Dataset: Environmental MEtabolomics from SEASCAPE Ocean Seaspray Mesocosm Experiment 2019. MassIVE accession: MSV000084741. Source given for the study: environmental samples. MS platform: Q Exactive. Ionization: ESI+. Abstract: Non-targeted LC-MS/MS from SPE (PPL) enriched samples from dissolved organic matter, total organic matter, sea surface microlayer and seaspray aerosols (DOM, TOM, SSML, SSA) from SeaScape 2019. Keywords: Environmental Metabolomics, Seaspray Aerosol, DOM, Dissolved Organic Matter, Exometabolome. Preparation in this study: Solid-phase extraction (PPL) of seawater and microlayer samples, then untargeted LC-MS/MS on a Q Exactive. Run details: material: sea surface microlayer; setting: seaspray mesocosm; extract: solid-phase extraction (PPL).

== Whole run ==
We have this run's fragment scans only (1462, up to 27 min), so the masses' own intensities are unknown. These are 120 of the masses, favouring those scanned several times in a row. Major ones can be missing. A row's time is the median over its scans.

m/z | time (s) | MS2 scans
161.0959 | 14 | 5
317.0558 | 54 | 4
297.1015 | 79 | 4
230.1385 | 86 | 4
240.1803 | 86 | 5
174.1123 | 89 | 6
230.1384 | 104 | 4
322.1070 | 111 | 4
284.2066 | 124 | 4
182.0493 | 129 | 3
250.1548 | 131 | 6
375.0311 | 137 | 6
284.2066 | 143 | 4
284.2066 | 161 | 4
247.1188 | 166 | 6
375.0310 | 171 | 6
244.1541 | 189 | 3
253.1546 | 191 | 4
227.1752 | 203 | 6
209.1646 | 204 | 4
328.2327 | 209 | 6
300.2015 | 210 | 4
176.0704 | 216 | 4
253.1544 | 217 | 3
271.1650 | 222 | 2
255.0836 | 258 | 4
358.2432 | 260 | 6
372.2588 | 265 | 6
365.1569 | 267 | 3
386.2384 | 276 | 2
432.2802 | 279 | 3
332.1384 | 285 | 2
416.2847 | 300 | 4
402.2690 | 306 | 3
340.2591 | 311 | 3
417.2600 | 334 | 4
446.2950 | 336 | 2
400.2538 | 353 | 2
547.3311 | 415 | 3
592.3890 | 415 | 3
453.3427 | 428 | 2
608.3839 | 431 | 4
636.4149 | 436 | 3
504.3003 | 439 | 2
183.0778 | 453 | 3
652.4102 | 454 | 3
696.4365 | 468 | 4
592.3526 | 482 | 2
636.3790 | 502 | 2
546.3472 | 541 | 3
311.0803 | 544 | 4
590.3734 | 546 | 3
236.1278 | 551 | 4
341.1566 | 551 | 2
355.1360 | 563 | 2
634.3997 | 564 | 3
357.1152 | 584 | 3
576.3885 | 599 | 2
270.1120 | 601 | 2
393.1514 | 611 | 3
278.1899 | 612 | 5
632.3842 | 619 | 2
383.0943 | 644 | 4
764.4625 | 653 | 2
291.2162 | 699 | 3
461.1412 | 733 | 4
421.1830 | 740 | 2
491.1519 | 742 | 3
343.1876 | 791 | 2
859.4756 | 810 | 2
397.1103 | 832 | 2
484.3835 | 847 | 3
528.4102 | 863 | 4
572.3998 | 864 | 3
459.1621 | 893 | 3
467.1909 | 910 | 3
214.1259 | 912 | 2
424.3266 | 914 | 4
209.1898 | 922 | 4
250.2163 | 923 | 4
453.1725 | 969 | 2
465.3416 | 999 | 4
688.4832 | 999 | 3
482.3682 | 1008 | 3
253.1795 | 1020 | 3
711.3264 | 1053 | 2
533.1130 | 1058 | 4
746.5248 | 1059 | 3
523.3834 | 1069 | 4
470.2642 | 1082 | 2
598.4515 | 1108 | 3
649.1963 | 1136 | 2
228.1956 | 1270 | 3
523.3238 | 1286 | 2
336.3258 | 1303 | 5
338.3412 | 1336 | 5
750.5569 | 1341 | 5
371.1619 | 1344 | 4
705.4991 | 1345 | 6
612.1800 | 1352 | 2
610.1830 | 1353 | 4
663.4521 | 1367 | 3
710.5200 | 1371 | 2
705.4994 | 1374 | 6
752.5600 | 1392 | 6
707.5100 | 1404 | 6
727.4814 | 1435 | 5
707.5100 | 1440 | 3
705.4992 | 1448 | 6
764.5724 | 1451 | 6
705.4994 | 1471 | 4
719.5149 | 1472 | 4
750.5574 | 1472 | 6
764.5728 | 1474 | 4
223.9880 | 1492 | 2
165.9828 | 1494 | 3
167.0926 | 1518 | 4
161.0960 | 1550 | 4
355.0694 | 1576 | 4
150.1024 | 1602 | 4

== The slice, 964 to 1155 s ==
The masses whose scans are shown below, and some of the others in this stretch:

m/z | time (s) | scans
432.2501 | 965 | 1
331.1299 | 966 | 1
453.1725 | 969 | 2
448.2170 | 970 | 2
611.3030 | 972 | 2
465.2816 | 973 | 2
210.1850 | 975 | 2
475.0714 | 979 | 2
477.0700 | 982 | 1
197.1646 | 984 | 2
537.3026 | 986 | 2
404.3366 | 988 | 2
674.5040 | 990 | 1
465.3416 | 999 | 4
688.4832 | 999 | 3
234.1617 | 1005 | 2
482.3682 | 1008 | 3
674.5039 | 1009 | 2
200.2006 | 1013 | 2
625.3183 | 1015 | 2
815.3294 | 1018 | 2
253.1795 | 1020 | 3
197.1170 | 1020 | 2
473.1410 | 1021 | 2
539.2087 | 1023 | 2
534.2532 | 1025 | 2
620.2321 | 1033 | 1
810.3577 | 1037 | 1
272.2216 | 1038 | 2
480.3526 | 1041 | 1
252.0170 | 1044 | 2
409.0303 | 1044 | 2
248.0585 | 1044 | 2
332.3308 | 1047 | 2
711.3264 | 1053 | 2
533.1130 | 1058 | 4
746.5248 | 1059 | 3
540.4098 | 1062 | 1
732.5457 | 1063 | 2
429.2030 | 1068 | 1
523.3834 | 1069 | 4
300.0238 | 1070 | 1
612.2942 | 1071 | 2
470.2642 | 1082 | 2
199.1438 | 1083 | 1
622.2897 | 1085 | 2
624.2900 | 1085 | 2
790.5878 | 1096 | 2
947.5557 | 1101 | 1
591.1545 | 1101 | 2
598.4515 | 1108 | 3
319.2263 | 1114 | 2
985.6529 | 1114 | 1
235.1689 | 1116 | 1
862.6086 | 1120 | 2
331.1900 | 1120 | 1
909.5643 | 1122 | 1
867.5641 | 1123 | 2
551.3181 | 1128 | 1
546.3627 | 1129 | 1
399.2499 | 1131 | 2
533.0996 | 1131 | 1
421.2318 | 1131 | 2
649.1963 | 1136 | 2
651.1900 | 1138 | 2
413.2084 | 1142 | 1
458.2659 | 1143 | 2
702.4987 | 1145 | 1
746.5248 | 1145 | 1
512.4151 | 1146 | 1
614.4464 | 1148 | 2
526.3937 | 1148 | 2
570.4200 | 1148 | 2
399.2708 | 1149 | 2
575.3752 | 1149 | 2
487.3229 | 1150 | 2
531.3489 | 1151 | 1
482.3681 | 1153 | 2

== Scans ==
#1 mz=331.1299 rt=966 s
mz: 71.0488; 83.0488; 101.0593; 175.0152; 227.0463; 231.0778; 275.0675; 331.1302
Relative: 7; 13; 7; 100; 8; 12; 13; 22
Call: Tentative composition C15H24O6P+.
Fragment ions: m/z 331.1302 precursor; m/z 275.0675 C11H16O6P+ loss of C4H8; m/z 231.0778 C10H16O4P+; m/z 227.0463 C10H12O4P+; m/z 175.0152 C6H8O4P+; m/z 101.0593 C5H9O2+; m/z 83.0488 C5H7O+; m/z 71.0488 C4H7O+
Candidates for C15H23O6P [M+H]+, with the chance of each: CCCCOP(=O)(OCC1(CO)COC1)Oc1ccccc1 (in silico), p=0.15; other, p=0.85

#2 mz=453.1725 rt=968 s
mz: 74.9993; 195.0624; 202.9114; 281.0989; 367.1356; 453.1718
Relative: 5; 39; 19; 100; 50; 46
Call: C20H30NaO10+; most likely C20H30O10 as [M+Na]+. No structure assigned. Class: Carboxylic acids and derivatives.
Fragment ions: m/z 453.1718 precursor; m/z 367.1356 C16H24NaO8+ loss of C4H6O2; m/z 281.0989 C12H18NaO6+; m/z 195.0624 C8H12NaO4+
Candidates for C20H30O10 [M+Na]+, with the chance of each: CC1CC(=O)OC(C)CC(=O)OC(C)CC(=O)OC(C)CC(=O)OC(C)CC(=O)O1, p=0.51; CCC1OC(=O)C(CC)OC(=O)C(CC)OC(=O)C(CC)OC(=O)C(CC)OC1=O, p=0.04; other, p=0.45

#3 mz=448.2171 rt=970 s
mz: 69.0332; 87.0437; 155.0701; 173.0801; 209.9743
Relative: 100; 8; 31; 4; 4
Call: Elutes with scan 2, and together they fit one molecule, C20H30O10, as [M+Na]+ there and [M+NH4]+ here. That would make the ion C20H34NO10+.
Fragment ions: m/z 173.0801 C8H13O4+; m/z 155.0701 C8H11O3+; m/z 87.0437 C4H7O2+; m/z 69.0332 C4H5O+

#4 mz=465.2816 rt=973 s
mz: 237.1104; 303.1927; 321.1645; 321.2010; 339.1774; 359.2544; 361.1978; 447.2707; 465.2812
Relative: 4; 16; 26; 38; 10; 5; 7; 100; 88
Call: C24H42NaO7+; most likely C24H42O7 as [M+Na]+. No structure assigned.
Fragment ions: m/z 465.2812 precursor; m/z 447.2707 C24H40NaO6+ loss of H2O; m/z 361.1978 C19H30NaO5+; m/z 359.2544 C21H36NaO3+; m/z 339.1774 C16H28NaO6+; m/z 303.1927 C17H28NaO3+

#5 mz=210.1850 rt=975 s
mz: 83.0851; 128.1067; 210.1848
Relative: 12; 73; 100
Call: C13H24NO+; most likely C13H23NO as [M+H]+. No structure assigned.
Fragment ions: m/z 210.1848 precursor; m/z 128.1067 C7H14NO+ loss of C6H10; m/z 83.0851 C6H11+
Candidates for C13H23NO [M+H]+, with the chance of each: N,N-dicyclohexylformamide, O=CN(C1CCCCC1)C1CCCCC1, p=0.40; N-cyclohexylcyclohexanecarboxamide, O=C(NC1CCCCC1)C1CCCCC1, p=0.07; other, p=0.53

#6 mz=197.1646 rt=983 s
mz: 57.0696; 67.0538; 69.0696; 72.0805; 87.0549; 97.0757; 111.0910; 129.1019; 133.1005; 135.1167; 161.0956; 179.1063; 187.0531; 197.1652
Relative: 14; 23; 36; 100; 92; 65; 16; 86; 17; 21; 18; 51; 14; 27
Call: Tentative composition C11H21N2O+.
Fragment ions: m/z 197.1652 precursor; m/z 135.1167 C10H15+ loss of CH6N2O; m/z 133.1005 C10H13+; m/z 129.1019 C6H13N2O+ loss of C5H8; m/z 111.0910 C6H11N2+ loss of C5H10O; m/z 97.0757 C5H9N2+; m/z 87.0549 C3H7N2O+; m/z 72.0805 C4H10N+; m/z 69.0696 C5H9+; m/z 67.0538 C5H7+; m/z 57.0696 C4H9+

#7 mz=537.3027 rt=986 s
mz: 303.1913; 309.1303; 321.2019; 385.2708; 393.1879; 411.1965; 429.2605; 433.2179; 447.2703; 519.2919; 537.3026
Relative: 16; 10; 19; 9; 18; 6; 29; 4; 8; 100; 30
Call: C27H46NaO9+; most likely C27H46O9 as [M+Na]+. No structure assigned.
Fragment ions: m/z 537.3026 precursor; m/z 519.2919 C27H44NaO8+ loss of H2O; m/z 447.2703 C24H40NaO6+ loss of C3H6O3; m/z 433.2179 C22H34NaO7+; m/z 429.2605 C24H38NaO5+; m/z 411.1965 C19H32NaO8+; m/z 393.1879 C19H30NaO7+; m/z 385.2708 C23H38NaO3+; m/z 321.2019 C17H30NaO4+; m/z 309.1303 C14H22NaO6+; m/z 303.1913 C17H28NaO3+

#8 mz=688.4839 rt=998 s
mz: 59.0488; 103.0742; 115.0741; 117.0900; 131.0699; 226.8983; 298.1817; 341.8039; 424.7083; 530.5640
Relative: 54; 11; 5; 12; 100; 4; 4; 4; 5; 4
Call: Fragments with one fitting formula: 131.0699 C6H11O3+, 59.0488 C3H7O+. No confident formula. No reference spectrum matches.

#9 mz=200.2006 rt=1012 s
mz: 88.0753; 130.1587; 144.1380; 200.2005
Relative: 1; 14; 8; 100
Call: C12H26NO+; most likely C12H25NO as [M+H]+. No structure assigned.
Fragment ions: m/z 200.2005 precursor; m/z 144.1380 C8H18NO+ loss of C4H8; m/z 130.1587 C8H20N+ loss of C4H6O; m/z 88.0753 C4H10NO+
Candidates for C12H25NO [M+H]+, with the chance of each: N,N-dibutylbutanamide, CCCCN(CCCC)C(=O)CCC, p=0.28; N,N-dibutyl-2-methylpropanamide, CCCCN(CCCC)C(=O)C(C)C, p=0.14; other, p=0.58

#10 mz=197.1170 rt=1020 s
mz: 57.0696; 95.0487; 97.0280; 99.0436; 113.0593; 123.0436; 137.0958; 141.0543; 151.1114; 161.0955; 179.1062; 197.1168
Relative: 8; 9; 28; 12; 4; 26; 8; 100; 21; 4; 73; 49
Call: Ion formula C11H17O3+; adduct and structure open.
Fragment ions: m/z 197.1168 precursor; m/z 179.1062 C11H15O2+ loss of H2O; m/z 161.0955 C11H13O+ loss of 2 H2O; m/z 151.1114 C10H15O+ loss of CH2O2; m/z 141.0543 C7H9O3+ loss of C4H8; m/z 137.0958 C9H13O+ loss of C2H4O2; m/z 123.0436 C7H7O2+ loss of C4H10O; m/z 113.0593 C6H9O2+ loss of C5H8O; m/z 99.0436 C5H7O2+ loss of C6H10O; m/z 97.0280 C5H5O2+; m/z 95.0487 C6H7O+; m/z 57.0696 C4H9+

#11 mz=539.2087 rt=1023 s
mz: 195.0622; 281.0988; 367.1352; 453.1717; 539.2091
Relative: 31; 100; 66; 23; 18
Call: Ion formula C24H36NaO12+; adduct and structure open.
Fragment ions: m/z 539.2091 precursor; m/z 453.1717 C20H30NaO10+ loss of C4H6O2; m/z 367.1352 C16H24NaO8+; m/z 281.0988 C12H18NaO6+; m/z 195.0622 C8H12NaO4+

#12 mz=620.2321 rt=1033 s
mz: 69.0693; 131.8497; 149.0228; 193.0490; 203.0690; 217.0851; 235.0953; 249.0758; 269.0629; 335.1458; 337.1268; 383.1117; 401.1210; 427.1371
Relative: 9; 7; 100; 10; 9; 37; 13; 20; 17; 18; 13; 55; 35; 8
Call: C30H38NO13+; most likely C30H34O13 as [M+NH4]+. No structure assigned.
Fragment ions: m/z 427.1371 C23H23O8+; m/z 401.1210 C21H21O8+; m/z 383.1117 C21H19O7+; m/z 337.1268 C17H21O7+; m/z 249.0758 C13H13O5+; m/z 235.0953 C13H15O4+; m/z 217.0851 C13H13O3+; m/z 203.0690 C12H11O3+; m/z 193.0490 C10H9O4+; m/z 149.0228 C8H5O3+; m/z 69.0693 C5H9+

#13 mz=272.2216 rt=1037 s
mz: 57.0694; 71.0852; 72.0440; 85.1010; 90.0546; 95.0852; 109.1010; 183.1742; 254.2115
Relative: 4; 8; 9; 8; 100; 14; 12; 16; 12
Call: [M+H]+ of C15H29NO3; probably 2-(dodecanoylamino)propanoic acid, CCCCCCCCCCCC(=O)NC(C)C(=O)O or a near isomer.
Fragment ions: m/z 254.2115 C15H28NO2+ loss of H2O; m/z 183.1742 C12H23O+ loss of C3H7NO2; m/z 109.1010 C8H13+; m/z 95.0852 C7H11+; m/z 90.0546 C3H8NO2+; m/z 85.1010 C6H13+; m/z 72.0440 C3H6NO+; m/z 71.0852 C5H11+; m/z 57.0694 C4H9+
Candidates for C15H29NO3 [M+H]+, with the chance of each: 2-(dodecanoylamino)propanoic acid, CCCCCCCCCCCC(=O)NC(C)C(=O)O, p=0.20; N-Dodecanoyl-N-methylglycine, CCCCCCCCCCCC(=O)N(C)CC(=O)O, p=0.17; other, p=0.63

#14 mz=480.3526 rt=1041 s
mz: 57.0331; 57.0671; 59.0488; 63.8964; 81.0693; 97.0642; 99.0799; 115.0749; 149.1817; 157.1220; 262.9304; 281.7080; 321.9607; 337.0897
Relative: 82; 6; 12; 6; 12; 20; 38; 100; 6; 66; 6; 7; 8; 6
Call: C24H50NO8+; most likely C24H46O8 as [M+NH4]+. No structure assigned.
Fragment ions: m/z 157.1220 C9H17O2+; m/z 115.0749 C6H11O2+; m/z 99.0799 C6H11O+; m/z 97.0642 C6H9O+; m/z 81.0693 C6H9+; m/z 59.0488 C3H7O+; m/z 57.0331 C3H5O+

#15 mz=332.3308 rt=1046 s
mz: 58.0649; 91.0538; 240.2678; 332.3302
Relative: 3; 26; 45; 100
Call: Ion formula C23H42N+; adduct and structure open. Class: Benzene and substituted derivatives.
Fragment ions: m/z 332.3302 precursor; m/z 240.2678 C16H34N+ loss of C7H8; m/z 91.0538 C7H7+; m/z 58.0649 C3H8N+

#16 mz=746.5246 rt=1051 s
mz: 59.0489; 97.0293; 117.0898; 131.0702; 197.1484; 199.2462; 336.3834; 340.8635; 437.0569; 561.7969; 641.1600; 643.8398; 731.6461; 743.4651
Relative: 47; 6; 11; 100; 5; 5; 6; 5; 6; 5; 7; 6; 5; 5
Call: Fragments with one fitting formula: 131.0702 C6H11O3+, 59.0489 C3H7O+. No confident formula. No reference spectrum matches.

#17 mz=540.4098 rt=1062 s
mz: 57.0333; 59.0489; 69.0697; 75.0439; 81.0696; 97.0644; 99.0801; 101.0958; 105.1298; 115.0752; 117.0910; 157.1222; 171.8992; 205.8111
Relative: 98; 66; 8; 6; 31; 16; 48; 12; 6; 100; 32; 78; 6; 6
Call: C27H58NO9+; most likely C27H54O9 as [M+NH4]+. No structure assigned. Class: Organooxygen compounds.
Fragment ions: m/z 157.1222 C9H17O2+; m/z 117.0910 C6H13O2+; m/z 115.0752 C6H11O2+; m/z 101.0958 C6H13O+; m/z 99.0801 C6H11O+; m/z 97.0644 C6H9O+; m/z 81.0696 C6H9+; m/z 75.0439 C3H7O2+; m/z 69.0697 C5H9+; m/z 59.0489 C3H7O+; m/z 57.0333 C3H5O+
Candidates for C27H54O9 [M+NH4]+, with the chance of each: C=CCOCC(C)OCC(C)OCC(C)OCC(C)OCC(C)OCC(C)OCC(C)OCC(C)O (in silico), p=0.19; C=CCOC(C)COC(C)COC(C)COC(C)COC(C)COC(C)COC(C)COC(C)CO (in silico), p=0.03; other, p=0.78

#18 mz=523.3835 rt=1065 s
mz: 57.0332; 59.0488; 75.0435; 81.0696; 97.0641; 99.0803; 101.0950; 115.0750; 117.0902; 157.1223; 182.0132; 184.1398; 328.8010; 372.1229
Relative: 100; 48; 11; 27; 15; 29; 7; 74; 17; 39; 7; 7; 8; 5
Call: C27H55O9+; most likely C27H54O9 as [M+H]+. No structure assigned. Class: Organooxygen compounds.
Fragment ions: m/z 157.1223 C9H17O2+; m/z 117.0902 C6H13O2+; m/z 115.0750 C6H11O2+; m/z 101.0950 C6H13O+; m/z 99.0803 C6H11O+; m/z 97.0641 C6H9O+; m/z 81.0696 C6H9+; m/z 75.0435 C3H7O2+; m/z 59.0488 C3H7O+; m/z 57.0332 C3H5O+
Candidates, with the chance of each: PPG (9), CC(O)COC(C)COC(C)COC(C)COC(C)COC(C)COC(C)COC(C)COC(C)CO as [M+H-H2O]+, p=0.16; C=CCOCC(C)OCC(C)OCC(C)OCC(C)OCC(C)OCC(C)OCC(C)OCC(C)O as [M+H]+ (in silico), p=0.14; C=CCOC(C)COC(C)COC(C)COC(C)COC(C)COC(C)COC(C)COC(C)CO as [M+H]+ (in silico), p=0.03; other, p=0.67

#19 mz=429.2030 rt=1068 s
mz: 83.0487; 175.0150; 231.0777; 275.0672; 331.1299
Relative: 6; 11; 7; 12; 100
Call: Candidate ion formulas, none certain: C21H34O7P+ 0.73; C26H30NaO4+ 0.22. If right, neutral C21H33O7P, [M+H]+. If C21H34O7P+: peaks explained: 331.1299 C15H24O6P+, 275.0672 C11H16O6P+, 231.0777 C10H16O4P+, 175.0150 C6H8O4P+, 83.0487 C5H7O+. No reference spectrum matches.

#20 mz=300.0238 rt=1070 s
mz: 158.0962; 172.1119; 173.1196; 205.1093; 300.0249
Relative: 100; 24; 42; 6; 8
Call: No confident formula. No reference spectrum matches.

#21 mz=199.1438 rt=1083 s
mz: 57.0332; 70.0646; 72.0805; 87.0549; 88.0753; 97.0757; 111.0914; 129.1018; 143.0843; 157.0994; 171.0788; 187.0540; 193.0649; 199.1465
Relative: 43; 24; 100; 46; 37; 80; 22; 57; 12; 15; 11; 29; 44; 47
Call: Ion formula C10H19N2O2+; adduct and structure open.
Fragment ions: m/z 129.1018 C6H13N2O+ loss of C4H6O; m/z 111.0914 C6H11N2+ loss of C4H8O2; m/z 97.0757 C5H9N2+; m/z 88.0753 C4H10NO+; m/z 87.0549 C3H7N2O+; m/z 72.0805 C4H10N+; m/z 70.0646 C4H8N+; m/z 57.0332 C3H5O+

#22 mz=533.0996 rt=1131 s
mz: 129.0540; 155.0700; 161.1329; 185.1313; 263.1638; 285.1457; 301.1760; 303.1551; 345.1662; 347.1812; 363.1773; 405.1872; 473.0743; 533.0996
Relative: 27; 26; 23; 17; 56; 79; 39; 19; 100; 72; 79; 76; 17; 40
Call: Fragments with one fitting formula: 155.0700 C8H11O3+, 129.0540 C6H9O3+. No confident formula. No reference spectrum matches.

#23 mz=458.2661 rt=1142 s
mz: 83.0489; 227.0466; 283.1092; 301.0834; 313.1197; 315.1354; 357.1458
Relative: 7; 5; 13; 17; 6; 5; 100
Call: Candidate ion formulas, none certain: C23H41NO6P+ 0.70. If right, neutral C23H40NO6P, [M+H]+. If C23H41NO6P+: fragment formulas: 357.1458 C17H26O6P+, 315.1354 C15H24O5P+, 313.1197 C15H22O5P+, 301.0834 C13H18O6P+, 283.1092 C14H20O4P+, 227.0466 C10H12O4P+, 83.0489 C5H7O+. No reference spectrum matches.

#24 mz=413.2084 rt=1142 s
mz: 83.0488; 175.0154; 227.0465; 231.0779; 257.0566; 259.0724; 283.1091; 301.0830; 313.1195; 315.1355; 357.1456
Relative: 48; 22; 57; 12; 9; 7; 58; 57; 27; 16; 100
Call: Tentative composition C21H34O6P+.
Fragment ions: m/z 357.1456 C17H26O6P+ loss of C4H8; m/z 315.1355 C15H24O5P+ loss of C6H10O; m/z 313.1195 C15H22O5P+; m/z 301.0830 C13H18O6P+; m/z 283.1091 C14H20O4P+; m/z 259.0724 C11H16O5P+; m/z 257.0566 C11H14O5P+; m/z 231.0779 C10H16O4P+; m/z 227.0465 C10H12O4P+; m/z 175.0154 C6H8O4P+; m/z 83.0488 C5H7O+

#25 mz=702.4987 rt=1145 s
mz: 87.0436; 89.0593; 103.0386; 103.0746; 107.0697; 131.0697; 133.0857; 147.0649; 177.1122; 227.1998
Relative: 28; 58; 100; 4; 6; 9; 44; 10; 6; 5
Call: C34H72NO13+; most likely C34H68O13 as [M+NH4]+. No structure assigned. Class: Carboxylic acids and derivatives.
Fragment ions: m/z 227.1998 C14H27O2+; m/z 177.1122 C8H17O4+; m/z 147.0649 C6H11O4+; m/z 133.0857 C6H13O3+; m/z 131.0697 C6H11O3+; m/z 107.0697 C4H11O3+; m/z 103.0746 C5H11O2+; m/z 103.0386 C4H7O3+; m/z 89.0593 C4H9O2+; m/z 87.0436 C4H7O2+

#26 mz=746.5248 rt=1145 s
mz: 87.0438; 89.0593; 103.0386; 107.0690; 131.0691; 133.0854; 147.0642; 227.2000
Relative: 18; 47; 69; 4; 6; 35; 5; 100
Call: C36H76NO14+; most likely C36H72O14 as [M+NH4]+. No structure assigned.
Fragment ions: m/z 227.2000 C14H27O2+; m/z 147.0642 C6H11O4+; m/z 133.0854 C6H13O3+; m/z 131.0691 C6H11O3+; m/z 107.0690 C4H11O3+; m/z 103.0386 C4H7O3+; m/z 89.0593 C4H9O2+; m/z 87.0438 C4H7O2+

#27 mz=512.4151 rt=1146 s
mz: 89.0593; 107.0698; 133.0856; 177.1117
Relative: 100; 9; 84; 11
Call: C26H58NO8+; most likely C26H54O8 as [M+NH4]+. No structure assigned. Class: Organooxygen compounds.
Fragment ions: m/z 177.1117 C8H17O4+; m/z 133.0856 C6H13O3+; m/z 107.0698 C4H11O3+; m/z 89.0593 C4H9O2+
Candidates for C26H54O8 [M+NH4]+, with the chance of each: Dodecylheptaglycol, CCCCCCCCCCCCOCCOCCOCCOCCOCCOCCOCCO, p=0.32; CCCCCCCCCCC(C)OCCOCCOCCOCCOCCOCCOCCO (in silico), p=0.04; other, p=0.64

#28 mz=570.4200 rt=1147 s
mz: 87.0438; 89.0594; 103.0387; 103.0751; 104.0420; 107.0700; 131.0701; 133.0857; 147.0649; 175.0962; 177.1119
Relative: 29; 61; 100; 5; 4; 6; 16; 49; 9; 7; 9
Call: C28H60NO10+; most likely C28H56O10 as [M+NH4]+. No structure assigned. Class: Carboxylic acids and derivatives.
Fragment ions: m/z 177.1119 C8H17O4+; m/z 175.0962 C8H15O4+; m/z 147.0649 C6H11O4+; m/z 133.0857 C6H13O3+; m/z 131.0701 C6H11O3+; m/z 107.0700 C4H11O3+; m/z 103.0751 C5H11O2+; m/z 103.0387 C4H7O3+; m/z 89.0594 C4H9O2+; m/z 87.0438 C4H7O2+
Candidates for C28H56O10 [M+NH4]+, with the chance of each: CCCCCCCCCCCCOC(=O)COCCOCCOCCOCCOCCOCCOCCO (in silico), p=0.12; CCCCCCCCCCCCOCCOCCOCCOCCOCCOCCOCCOCC(=O)O, p=0.05; other, p=0.83

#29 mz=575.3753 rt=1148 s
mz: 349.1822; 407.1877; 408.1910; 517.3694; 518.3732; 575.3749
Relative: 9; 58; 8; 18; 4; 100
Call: Elutes with scan 28, and the two masses fit one molecule, C28H56O10, as [M+NH4]+ there and [M+Na]+ here. That would make the ion C28H56NaO10+.
Fragment ions: m/z 575.3749 precursor; m/z 517.3694 C26H54NaO8+ loss of C2H2O2; m/z 407.1877 C16H32NaO10+; m/z 349.1822 C14H30NaO8+
Candidates for C28H56O10 [M+Na]+, with the chance of each: CCCCCCCCCCCCOCCOCCOCCOCCOCCOCCOCCOCC(=O)O, p=0.45; CCCCCCCCCCCCOC(=O)COCCOCCOCCOCCOCCOCCOCCO (in silico), p=0.05; other, p=0.50

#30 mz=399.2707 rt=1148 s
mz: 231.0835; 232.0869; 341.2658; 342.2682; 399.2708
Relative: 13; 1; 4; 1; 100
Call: C20H40NaO6+; most likely C20H40O6 as [M+Na]+. No structure assigned. Class: Carboxylic acids and derivatives.
Fragment ions: m/z 399.2708 precursor; m/z 341.2658 C18H38NaO4+ loss of C2H2O2; m/z 231.0835 C8H16NaO6+
Candidates for C20H40O6 [M+Na]+, with the chance of each: 2-[2-[2-(2-dodecoxyethoxy)ethoxy]ethoxy]acetic acid, CCCCCCCCCCCCOCCOCCOCCOCC(=O)O, p=0.12; other, p=0.88

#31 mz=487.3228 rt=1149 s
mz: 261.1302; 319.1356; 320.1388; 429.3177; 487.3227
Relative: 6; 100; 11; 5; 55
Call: C24H48NaO8+; most likely C24H48O8 as [M+Na]+. No structure assigned.
Fragment ions: m/z 487.3227 precursor; m/z 429.3177 C22H46NaO6+ loss of C2H2O2; m/z 319.1356 C12H24NaO8+; m/z 261.1302 C10H22NaO6+
Candidates for C24H48O8 [M+Na]+, with the chance of each: 3,6,9,12,15,18-Hexaoxatriacontanoic acid, CCCCCCCCCCCCOCCOCCOCCOCCOCCOCC(=O)O, p=0.12; CCCCCCCCCCCCOC(=O)COCCOCCOCCOCCOCCO (in silico), p=0.05; other, p=0.83

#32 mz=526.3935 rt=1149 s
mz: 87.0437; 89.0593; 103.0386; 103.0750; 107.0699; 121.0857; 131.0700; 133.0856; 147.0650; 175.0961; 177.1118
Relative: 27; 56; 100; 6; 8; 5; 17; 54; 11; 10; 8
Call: C26H56NO9+; most likely C26H52O9 as [M+NH4]+. No structure assigned. Class: Carboxylic acids and derivatives.
Fragment ions: m/z 177.1118 C8H17O4+; m/z 175.0961 C8H15O4+; m/z 147.0650 C6H11O4+; m/z 133.0856 C6H13O3+; m/z 131.0700 C6H11O3+; m/z 121.0857 C5H13O3+; m/z 107.0699 C4H11O3+; m/z 103.0750 C5H11O2+; m/z 103.0386 C4H7O3+; m/z 89.0593 C4H9O2+; m/z 87.0437 C4H7O2+
Candidates for C26H52O9 [M+NH4]+, with the chance of each: CCCCCCCCCCCCOC(=O)COCCOCCOCCOCCOCCOCCO (in silico), p=0.12; other, p=0.88

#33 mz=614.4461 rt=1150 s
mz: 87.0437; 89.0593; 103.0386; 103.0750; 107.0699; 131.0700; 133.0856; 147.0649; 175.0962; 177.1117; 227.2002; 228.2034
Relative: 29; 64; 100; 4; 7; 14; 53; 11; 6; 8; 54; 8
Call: C30H64NO11+; most likely C30H60O11 as [M+NH4]+. No structure assigned. Class: Carboxylic acids and derivatives.
Fragment ions: m/z 227.2002 C14H27O2+; m/z 177.1117 C8H17O4+; m/z 175.0962 C8H15O4+; m/z 147.0649 C6H11O4+; m/z 133.0856 C6H13O3+; m/z 131.0700 C6H11O3+; m/z 107.0699 C4H11O3+; m/z 103.0750 C5H11O2+; m/z 103.0386 C4H7O3+; m/z 89.0593 C4H9O2+; m/z 87.0437 C4H7O2+
Candidates for C30H60O11 [M+NH4]+, with the chance of each: CCCCCCCCCCCCOCCOCCOCCOCCOCCOCCOCCOCCOCC(=O)O, p=0.10; CCCCCCCCOCCOCCOCCOCCOCCOCCOCCOCCOCC(=O)OC(C)(C)C, p=0.08; other, p=0.82

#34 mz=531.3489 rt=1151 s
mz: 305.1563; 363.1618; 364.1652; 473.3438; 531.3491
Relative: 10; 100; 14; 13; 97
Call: Appears at about the same time as scan 32, and the two masses fit one molecule, C26H52O9, as [M+NH4]+ there and [M+Na]+ here. So this ion is probably C26H52NaO9+.
Fragment ions: m/z 531.3491 precursor; m/z 473.3438 C24H50NaO7+ loss of C2H2O2; m/z 363.1618 C14H28NaO9+; m/z 305.1563 C12H26NaO7+

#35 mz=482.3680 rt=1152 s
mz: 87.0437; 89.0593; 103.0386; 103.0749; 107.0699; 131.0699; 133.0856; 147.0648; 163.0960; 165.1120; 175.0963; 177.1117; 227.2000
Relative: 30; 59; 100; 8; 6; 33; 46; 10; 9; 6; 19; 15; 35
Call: Elutes with scan 31, and together they fit one molecule, C24H48O8, as [M+Na]+ there and [M+NH4]+ here. That would make the ion C24H52NO8+.
Fragment ions: m/z 227.2000 C14H27O2+; m/z 177.1117 C8H17O4+; m/z 175.0963 C8H15O4+; m/z 165.1120 C7H17O4+; m/z 163.0960 C7H15O4+; m/z 147.0648 C6H11O4+; m/z 133.0856 C6H13O3+; m/z 131.0699 C6H11O3+; m/z 107.0699 C4H11O3+; m/z 103.0749 C5H11O2+; m/z 103.0386 C4H7O3+; m/z 89.0593 C4H9O2+; m/z 87.0437 C4H7O2+
Candidates for C24H48O8 [M+NH4]+, with the chance of each: CCCCCCCCCCCC(=O)OCCOCCOCCOCCOCCOCCO, p=0.12; CCCCCCCCCCCCOC(=O)COCCOCCOCCOCCOCCO (in silico), p=0.03; other, p=0.85

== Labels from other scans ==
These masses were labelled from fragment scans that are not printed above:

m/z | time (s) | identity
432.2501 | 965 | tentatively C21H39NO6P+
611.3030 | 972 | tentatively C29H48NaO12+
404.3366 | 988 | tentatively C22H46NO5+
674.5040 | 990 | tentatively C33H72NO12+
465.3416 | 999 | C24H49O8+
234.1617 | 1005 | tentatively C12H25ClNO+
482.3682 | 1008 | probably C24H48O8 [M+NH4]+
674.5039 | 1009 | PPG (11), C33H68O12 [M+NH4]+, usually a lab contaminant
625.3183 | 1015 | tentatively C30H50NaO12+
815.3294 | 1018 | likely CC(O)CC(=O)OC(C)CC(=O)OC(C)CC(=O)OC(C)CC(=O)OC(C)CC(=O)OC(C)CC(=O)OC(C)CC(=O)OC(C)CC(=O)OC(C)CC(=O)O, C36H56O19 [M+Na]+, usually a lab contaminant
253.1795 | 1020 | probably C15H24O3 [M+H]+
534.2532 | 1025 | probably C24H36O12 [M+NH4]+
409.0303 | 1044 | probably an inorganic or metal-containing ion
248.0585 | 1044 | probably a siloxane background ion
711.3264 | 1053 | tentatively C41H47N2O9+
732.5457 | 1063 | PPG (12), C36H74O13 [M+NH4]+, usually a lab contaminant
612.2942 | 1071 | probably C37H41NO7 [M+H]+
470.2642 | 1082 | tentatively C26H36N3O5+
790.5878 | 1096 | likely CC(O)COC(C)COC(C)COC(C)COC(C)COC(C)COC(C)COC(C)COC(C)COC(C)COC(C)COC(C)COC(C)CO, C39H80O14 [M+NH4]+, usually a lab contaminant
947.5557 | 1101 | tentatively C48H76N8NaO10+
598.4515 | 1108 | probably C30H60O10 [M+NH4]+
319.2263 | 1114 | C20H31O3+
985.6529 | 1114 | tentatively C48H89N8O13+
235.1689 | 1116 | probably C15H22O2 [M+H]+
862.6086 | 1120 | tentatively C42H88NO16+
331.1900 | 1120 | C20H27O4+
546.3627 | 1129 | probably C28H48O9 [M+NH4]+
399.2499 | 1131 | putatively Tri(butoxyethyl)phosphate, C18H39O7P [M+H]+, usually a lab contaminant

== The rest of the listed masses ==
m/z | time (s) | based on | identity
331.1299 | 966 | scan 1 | tentatively C15H24O6P+
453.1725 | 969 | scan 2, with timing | probably [M+Na]+ of the molecule that gives 448.2170 (C20H30O10)
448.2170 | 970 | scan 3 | probably C20H30O10 [M+NH4]+
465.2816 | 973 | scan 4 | probably C24H42O7 [M+Na]+
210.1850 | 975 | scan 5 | probably C13H23NO [M+H]+
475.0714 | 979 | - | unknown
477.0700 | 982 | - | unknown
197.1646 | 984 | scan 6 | tentatively C11H21N2O+
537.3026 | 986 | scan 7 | probably C27H46O9 [M+Na]+
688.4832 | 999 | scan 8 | unknown
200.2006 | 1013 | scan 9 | probably C12H25NO [M+H]+
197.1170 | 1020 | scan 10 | C11H17O3+
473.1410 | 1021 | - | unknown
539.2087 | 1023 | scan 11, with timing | probably [M+Na]+ of the molecule that gives 534.2532 (C24H36O12)
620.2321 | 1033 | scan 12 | probably C30H34O13 [M+NH4]+
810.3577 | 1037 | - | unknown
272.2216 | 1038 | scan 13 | likely 2-(dodecanoylamino)propanoic acid or an isomer, C15H29NO3 [M+H]+
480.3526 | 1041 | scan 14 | probably C24H46O8 [M+NH4]+
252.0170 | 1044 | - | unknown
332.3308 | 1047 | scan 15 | C23H42N+
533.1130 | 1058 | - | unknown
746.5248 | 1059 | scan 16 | unknown
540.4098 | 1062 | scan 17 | probably C27H54O9 [M+NH4]+
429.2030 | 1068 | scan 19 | unknown
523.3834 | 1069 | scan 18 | probably C27H54O9 [M+H]+
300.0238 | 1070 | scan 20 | unknown
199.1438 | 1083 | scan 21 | C10H19N2O2+
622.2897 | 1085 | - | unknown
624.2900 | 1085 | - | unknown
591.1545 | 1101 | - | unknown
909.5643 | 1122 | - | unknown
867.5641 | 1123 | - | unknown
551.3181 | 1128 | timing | probably [M+Na]+ of the molecule that gives 546.3627 (C28H48O9)
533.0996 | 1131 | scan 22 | unknown
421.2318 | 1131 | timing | probably [M+Na]+ of the molecule that gives 399.2499 (putatively Tri(butoxyethyl)phosphate), usually a lab contaminant
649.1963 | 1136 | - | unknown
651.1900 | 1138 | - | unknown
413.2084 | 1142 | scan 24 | tentatively C21H34O6P+
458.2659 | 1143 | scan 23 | unknown
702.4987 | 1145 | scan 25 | probably C34H68O13 [M+NH4]+
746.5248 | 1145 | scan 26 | probably C36H72O14 [M+NH4]+
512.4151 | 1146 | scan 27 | probably C26H54O8 [M+NH4]+
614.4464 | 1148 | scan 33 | probably C30H60O11 [M+NH4]+
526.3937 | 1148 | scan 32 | probably C26H52O9 [M+NH4]+
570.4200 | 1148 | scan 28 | probably C28H56O10 [M+NH4]+
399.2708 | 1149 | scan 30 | probably C20H40O6 [M+Na]+
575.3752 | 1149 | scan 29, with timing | probably [M+Na]+ of the molecule that gives 570.4200 (C28H56O10)
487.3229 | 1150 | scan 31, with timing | probably [M+Na]+ of the molecule that gives 482.3681 (C24H48O8)
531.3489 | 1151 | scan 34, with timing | probably [M+Na]+ of the molecule that gives 526.3937 (C26H52O9)
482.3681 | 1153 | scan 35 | probably C24H48O8 [M+NH4]+

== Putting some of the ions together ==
- At 970 s, 2 masses probably come from one molecule, C20H30O10: 448.2170 [M+NH4]+ and 453.1725 [M+Na]+.
- At 1025 s, 2 masses probably come from one molecule, C24H36O12: 534.2532 [M+NH4]+ and 539.2087 [M+Na]+.
- At 1129 s, 2 masses probably come from one molecule, C28H48O9: 546.3627 [M+NH4]+ and 551.3181 [M+Na]+.
- At 1131 s, 2 masses probably come from one molecule, putatively Tri(butoxyethyl)phosphate (C18H39O7P), usually a lab contaminant: 399.2499 [M+H]+ and 421.2318 [M+Na]+.
- At 1148 s, 2 masses probably come from one molecule, C26H52O9: 526.3937 [M+NH4]+ and 531.3489 [M+Na]+.
- At 1148 s, 2 masses probably come from one molecule, C28H56O10: 570.4200 [M+NH4]+ and 575.3752 [M+Na]+.
- At 1153 s, 2 masses probably come from one molecule, C24H48O8: 482.3681 [M+NH4]+ and 487.3229 [M+Na]+.